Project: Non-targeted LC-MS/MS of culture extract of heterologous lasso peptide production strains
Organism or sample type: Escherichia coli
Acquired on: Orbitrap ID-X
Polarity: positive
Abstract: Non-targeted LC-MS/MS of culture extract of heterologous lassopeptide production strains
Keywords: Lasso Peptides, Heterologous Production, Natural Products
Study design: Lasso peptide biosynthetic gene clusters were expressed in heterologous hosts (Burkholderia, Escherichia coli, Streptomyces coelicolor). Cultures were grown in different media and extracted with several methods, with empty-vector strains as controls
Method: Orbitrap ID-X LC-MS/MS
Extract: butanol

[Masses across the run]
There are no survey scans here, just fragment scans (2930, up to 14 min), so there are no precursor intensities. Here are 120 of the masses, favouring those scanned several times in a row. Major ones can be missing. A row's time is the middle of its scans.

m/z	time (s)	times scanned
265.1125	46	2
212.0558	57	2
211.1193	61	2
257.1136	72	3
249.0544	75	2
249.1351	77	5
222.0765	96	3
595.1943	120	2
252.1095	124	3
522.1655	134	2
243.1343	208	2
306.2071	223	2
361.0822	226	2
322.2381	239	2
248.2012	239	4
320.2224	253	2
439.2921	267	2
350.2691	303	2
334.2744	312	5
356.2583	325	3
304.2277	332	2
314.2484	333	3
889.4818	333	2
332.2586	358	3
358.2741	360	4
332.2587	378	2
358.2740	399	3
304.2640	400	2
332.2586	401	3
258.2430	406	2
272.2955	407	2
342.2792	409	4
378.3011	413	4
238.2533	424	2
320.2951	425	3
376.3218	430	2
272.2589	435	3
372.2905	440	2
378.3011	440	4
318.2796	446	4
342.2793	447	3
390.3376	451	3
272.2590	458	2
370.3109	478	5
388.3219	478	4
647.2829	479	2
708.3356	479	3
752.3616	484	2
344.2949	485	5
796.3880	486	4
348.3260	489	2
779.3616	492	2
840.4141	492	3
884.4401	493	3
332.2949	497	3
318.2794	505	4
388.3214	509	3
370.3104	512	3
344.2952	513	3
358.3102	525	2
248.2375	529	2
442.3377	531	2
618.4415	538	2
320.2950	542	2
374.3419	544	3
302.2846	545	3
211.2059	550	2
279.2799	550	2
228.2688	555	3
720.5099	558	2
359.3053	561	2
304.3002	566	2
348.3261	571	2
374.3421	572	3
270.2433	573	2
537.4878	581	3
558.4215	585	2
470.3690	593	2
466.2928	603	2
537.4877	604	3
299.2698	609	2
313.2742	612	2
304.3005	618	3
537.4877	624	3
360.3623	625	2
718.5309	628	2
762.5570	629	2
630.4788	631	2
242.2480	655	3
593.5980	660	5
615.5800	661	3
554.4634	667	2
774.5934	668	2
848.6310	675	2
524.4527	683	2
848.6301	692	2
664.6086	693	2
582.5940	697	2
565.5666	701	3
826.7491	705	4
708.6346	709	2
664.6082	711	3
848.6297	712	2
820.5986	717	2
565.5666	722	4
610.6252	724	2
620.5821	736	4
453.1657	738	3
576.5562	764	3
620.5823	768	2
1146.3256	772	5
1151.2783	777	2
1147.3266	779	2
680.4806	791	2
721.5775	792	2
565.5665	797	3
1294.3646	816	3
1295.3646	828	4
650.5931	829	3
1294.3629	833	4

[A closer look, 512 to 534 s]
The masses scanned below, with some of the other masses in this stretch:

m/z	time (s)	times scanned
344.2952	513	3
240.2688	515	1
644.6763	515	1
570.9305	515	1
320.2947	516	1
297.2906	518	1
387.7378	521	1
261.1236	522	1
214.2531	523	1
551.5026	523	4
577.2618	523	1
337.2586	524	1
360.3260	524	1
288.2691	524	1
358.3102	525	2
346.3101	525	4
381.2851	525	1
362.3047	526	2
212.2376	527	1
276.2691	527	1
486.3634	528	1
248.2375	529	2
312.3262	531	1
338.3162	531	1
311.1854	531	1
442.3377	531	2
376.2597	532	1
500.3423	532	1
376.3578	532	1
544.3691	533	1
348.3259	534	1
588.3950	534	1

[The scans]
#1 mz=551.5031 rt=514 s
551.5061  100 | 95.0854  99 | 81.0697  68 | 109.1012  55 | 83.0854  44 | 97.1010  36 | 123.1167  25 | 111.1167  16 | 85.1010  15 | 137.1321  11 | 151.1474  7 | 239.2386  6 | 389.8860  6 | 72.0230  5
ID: Ion formula probably C35H67O4+.
Peak assignments: 81.0697 C6H9+ | 83.0854 C6H11+ | 85.1010 C6H13+ | 95.0854 C7H11+ | 97.1010 C7H13+ | 109.1012 C8H13+ | 111.1167 C8H15+ | 123.1167 C9H15+ | 137.1321 C10H17+ | 151.1474 C11H19+ | 551.5061 C35H67O4+ (precursor)

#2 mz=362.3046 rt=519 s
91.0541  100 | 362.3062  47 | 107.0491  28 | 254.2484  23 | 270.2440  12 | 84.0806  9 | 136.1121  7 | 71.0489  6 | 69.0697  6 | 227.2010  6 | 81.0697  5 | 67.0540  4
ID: Ion C23H40NO2+, likely [M]+ of C23H40NO2; structure open.
Peak assignments: 67.0540 C5H7+ | 69.0697 C5H9+ | 71.0489 C4H7O+ | 81.0697 C6H9+ | 84.0806 C5H10N+ | 91.0541 C7H7+ | 107.0491 C7H7O+ | 136.1121 C9H14N+ | 227.2010 C14H27O2+ (loss of C9H13N) | 254.2484 C16H32NO+ (loss of C7H8O) | 362.3062 C23H40NO2+ (precursor)

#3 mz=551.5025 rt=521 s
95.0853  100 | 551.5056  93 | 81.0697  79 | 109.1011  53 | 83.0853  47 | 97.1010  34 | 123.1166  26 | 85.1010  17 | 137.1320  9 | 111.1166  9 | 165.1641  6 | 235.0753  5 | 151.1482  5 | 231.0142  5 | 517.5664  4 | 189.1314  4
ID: Ion formula probably C35H67O4+.
Peak assignments: 81.0697 C6H9+ | 83.0853 C6H11+ | 85.1010 C6H13+ | 95.0853 C7H11+ | 97.1010 C7H13+ | 109.1011 C8H13+ | 111.1166 C8H15+ | 123.1166 C9H15+ | 137.1320 C10H17+ | 151.1482 C11H19+ | 165.1641 C12H21+ | 551.5056 C35H67O4+ (precursor)

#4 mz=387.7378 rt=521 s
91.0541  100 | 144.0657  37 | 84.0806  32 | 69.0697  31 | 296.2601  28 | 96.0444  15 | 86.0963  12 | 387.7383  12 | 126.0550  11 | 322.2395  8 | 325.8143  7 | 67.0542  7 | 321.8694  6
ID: Small ions: 144.0657 C6H10NO3+, 126.0550 C6H8NO2+, 96.0444 C5H6NO+, 91.0541 C7H7+, 86.0963 C5H12N+, 84.0806 C5H10N+, 69.0697 C5H9+, 67.0542 C5H7+.

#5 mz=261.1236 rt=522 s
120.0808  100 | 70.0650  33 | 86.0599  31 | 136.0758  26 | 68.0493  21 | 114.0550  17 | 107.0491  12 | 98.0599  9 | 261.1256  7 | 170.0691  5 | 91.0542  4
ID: Ion C14H17N2O3+, likely [M+H]+ of C14H16N2O3; structure open.
Peak assignments: 68.0493 C4H6N+ (loss of C10H11NO3) | 70.0650 C4H8N+ (loss of C10H9NO3) | 86.0599 C4H8NO+ (loss of C10H9NO2) | 91.0542 C7H7+ (loss of C7H10N2O3) | 98.0599 C5H8NO+ (loss of C9H9NO2) | 107.0491 C7H7O+ (loss of C7H10N2O2) | 114.0550 C5H8NO2+ (loss of C9H9NO) | 120.0808 C8H10N+ (loss of C6H7NO3) | 136.0758 C8H10NO+ (loss of C6H7NO2) | 261.1256 C14H17N2O3+ (precursor)

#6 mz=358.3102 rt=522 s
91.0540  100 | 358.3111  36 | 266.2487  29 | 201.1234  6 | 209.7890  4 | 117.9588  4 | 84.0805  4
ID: Ion formula probably C24H40NO+.
Peak assignments: 84.0805 C5H10N+ | 91.0540 C7H7+ | 358.3111 C24H40NO+ (precursor)

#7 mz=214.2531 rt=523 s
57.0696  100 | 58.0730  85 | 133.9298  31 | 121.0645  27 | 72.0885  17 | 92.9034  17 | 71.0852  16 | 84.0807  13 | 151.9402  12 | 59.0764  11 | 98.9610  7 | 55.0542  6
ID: Ion formula C14H32N+; adduct and structure open. Much of the strong signal is not assigned to this ion.

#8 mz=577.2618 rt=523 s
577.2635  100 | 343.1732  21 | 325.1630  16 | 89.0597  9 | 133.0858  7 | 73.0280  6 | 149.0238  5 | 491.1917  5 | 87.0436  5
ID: Ion formula probably C28H42NaO11+. A better scan would help confirm this.
Peak assignments: 73.0280 C3H5O2+ | 87.0436 C4H7O2+ | 89.0597 C4H9O2+ | 133.0858 C6H13O3+ | 149.0238 C8H5O3+ | 343.1732 C15H28NaO7+ | 577.2635 C28H42NaO11+ (precursor)

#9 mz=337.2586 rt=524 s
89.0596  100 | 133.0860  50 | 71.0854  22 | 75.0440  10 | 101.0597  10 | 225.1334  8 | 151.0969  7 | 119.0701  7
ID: Ion C17H37O6+, likely [M+H]+ of C17H36O6; structure open. Class: Glycerolipids.
Peak assignments: 71.0854 C5H11+ | 75.0440 C3H7O2+ | 89.0596 C4H9O2+ | 101.0597 C5H9O2+ | 119.0701 C5H11O3+ | 133.0860 C6H13O3+ | 151.0969 C6H15O4+ (loss of C11H22O2) | 225.1334 C9H21O6+ (loss of C8H16)
Chance of each structure for C17H36O6 [M+H]+: CCCCC(CC)COCC(O)COCCOCCOCCO (in silico), p=12% | CCCCCCCCOCC(O)COCCOCCOCCO (in silico), p=6% | not listed, p=82%

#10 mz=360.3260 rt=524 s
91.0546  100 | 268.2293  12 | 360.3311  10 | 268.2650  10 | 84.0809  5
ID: Ranked ion formulas (unconfirmed): C24H42NO+, score 0.72. The first would be C24H41NO as [M+H]+. Assuming C24H42NO+: peaks explained: 91.0546 C7H7+, 84.0809 C5H10N+.

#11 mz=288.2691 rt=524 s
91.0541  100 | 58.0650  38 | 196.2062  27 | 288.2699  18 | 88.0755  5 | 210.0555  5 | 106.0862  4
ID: Ion formula C20H34N+; adduct and structure open. Class: Benzene and substituted derivatives.
Peak assignments: 58.0650 C3H8N+ | 91.0541 C7H7+ (loss of C13H27N) | 196.2062 C13H26N+ (loss of C7H8) | 288.2699 C20H34N+ (precursor)

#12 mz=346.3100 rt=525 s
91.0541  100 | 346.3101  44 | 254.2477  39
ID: Ion C23H40NO+, likely [M]+ of C23H40NO; structure open.
Peak assignments: 91.0541 C7H7+ | 254.2477 C16H32NO+ (loss of C7H8) | 346.3101 C23H40NO+ (precursor)
Chance of each structure for C23H40NO [M]+: CC(=O)CCCCCCCCCCCC[N+](C)(C)Cc1ccccc1, p=6% | CCCCCCCCCCCC(=O)CC[N+](C)(C)Cc1ccccc1 (in silico), p=4% | CCCCCCCCC(=O)CCCCC[N+](C)(C)Cc1ccccc1 (in silico), p=3% | not listed, p=87%

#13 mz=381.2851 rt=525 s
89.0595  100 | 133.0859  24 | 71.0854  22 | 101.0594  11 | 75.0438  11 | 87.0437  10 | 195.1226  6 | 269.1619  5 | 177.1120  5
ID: Ion C19H41O7+, likely [M+H]+ of C19H40O7; structure open. Class: Glycerolipids.
Peak assignments: 71.0854 C5H11+ | 75.0438 C3H7O2+ | 87.0437 C4H7O2+ | 89.0595 C4H9O2+ | 101.0594 C5H9O2+ | 133.0859 C6H13O3+ | 177.1120 C8H17O4+ | 195.1226 C8H19O5+ (loss of C11H22O2)
Chance of each structure for C19H40O7 [M+H]+: CCCCC(CC)COCC(O)COCCOCCOCCOCCO (in silico), p=14% | CCCCCCCCOCC(O)COCCOCCOCCOCCO (in silico), p=5% | not listed, p=81%

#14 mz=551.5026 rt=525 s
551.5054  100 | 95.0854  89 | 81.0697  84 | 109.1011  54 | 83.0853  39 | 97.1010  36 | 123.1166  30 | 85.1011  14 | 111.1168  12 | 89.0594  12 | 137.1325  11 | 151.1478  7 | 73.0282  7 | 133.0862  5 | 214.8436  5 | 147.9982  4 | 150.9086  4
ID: Ion formula probably C35H67O4+.
Peak assignments: 73.0282 C3H5O2+ | 81.0697 C6H9+ | 83.0853 C6H11+ | 85.1011 C6H13+ | 95.0854 C7H11+ | 97.1010 C7H13+ | 109.1011 C8H13+ | 111.1168 C8H15+ | 123.1166 C9H15+ | 137.1325 C10H17+ | 151.1478 C11H19+ | 551.5054 C35H67O4+ (precursor)

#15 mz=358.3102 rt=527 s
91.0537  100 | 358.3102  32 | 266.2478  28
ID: Ion formula probably C24H40NO+.
Peak assignments: 91.0537 C7H7+ | 266.2478 C17H32NO+ (loss of C7H8) | 358.3102 C24H40NO+ (precursor)

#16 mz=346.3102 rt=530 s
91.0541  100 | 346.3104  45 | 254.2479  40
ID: Ion C23H40NO+, likely [M]+ of C23H40NO; structure open. Class: Benzene and substituted derivatives.
Peak assignments: 91.0541 C7H7+ | 254.2479 C16H32NO+ (loss of C7H8) | 346.3104 C23H40NO+ (precursor)
Chance of each structure for C23H40NO [M]+: CC(=O)CCCCCCCCCCCC[N+](C)(C)Cc1ccccc1, p=6% | CCCCCCCCCCCC(=O)CC[N+](C)(C)Cc1ccccc1 (in silico), p=4% | CCCCCCCCC(=O)CCCCC[N+](C)(C)Cc1ccccc1 (in silico), p=3% | not listed, p=87%

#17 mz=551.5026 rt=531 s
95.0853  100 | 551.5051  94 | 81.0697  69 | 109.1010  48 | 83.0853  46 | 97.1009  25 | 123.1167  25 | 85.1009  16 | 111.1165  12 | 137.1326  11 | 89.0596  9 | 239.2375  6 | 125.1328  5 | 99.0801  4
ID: Ion formula probably C35H67O4+. Class: Glycerolipids.
Peak assignments: 81.0697 C6H9+ | 83.0853 C6H11+ | 85.1009 C6H13+ | 95.0853 C7H11+ | 97.1009 C7H13+ | 99.0801 C6H11O+ | 109.1010 C8H13+ | 111.1165 C8H15+ | 123.1167 C9H15+ | 125.1328 C9H17+ | 137.1326 C10H17+ | 239.2375 C16H31O+ | 551.5051 C35H67O4+ (precursor)

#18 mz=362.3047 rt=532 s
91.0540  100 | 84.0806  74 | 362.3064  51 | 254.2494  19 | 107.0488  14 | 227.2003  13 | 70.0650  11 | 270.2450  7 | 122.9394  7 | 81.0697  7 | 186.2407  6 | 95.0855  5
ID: Ion C23H40NO2+, likely [M]+ of C23H40NO2; structure open.
Peak assignments: 70.0650 C4H8N+ | 81.0697 C6H9+ | 84.0806 C5H10N+ | 91.0540 C7H7+ | 95.0855 C7H11+ | 107.0488 C7H7O+ | 227.2003 C14H27O2+ (loss of C9H13N) | 362.3064 C23H40NO2+ (precursor)

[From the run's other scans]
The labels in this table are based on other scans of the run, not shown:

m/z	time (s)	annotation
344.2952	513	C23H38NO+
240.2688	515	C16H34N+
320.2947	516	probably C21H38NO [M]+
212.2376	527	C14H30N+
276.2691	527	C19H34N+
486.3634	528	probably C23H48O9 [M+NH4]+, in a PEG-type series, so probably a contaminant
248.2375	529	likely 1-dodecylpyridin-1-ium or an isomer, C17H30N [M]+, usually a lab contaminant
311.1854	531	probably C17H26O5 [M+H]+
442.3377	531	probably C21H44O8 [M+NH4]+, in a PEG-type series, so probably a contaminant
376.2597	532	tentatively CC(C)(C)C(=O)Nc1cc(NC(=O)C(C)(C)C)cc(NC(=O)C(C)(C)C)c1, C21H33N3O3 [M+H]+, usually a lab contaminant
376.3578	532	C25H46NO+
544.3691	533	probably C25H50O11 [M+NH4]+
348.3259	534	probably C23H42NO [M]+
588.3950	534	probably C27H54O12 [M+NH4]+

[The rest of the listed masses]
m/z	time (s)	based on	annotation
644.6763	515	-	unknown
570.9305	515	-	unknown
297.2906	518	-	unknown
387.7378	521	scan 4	unknown
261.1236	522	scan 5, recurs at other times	probably C14H16N2O3 [M+H]+ (perhaps background, or a peak's tail)
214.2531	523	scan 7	probably C14H32N+ (the spectrum may be mixed)
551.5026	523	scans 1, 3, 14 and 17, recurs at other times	tentatively C35H67O4+ (perhaps background, or a peak's tail)
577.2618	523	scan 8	tentatively C28H42NaO11+
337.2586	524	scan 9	probably C17H36O6 [M+H]+
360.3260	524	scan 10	unknown
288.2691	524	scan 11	C20H34N+
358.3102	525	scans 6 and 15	tentatively C24H40NO+
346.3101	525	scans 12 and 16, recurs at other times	probably C23H40NO [M]+ (perhaps background, or a peak's tail)
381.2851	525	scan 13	probably C19H40O7 [M+H]+
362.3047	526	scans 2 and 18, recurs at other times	probably C23H40NO2 [M]+ (perhaps background, or a peak's tail)
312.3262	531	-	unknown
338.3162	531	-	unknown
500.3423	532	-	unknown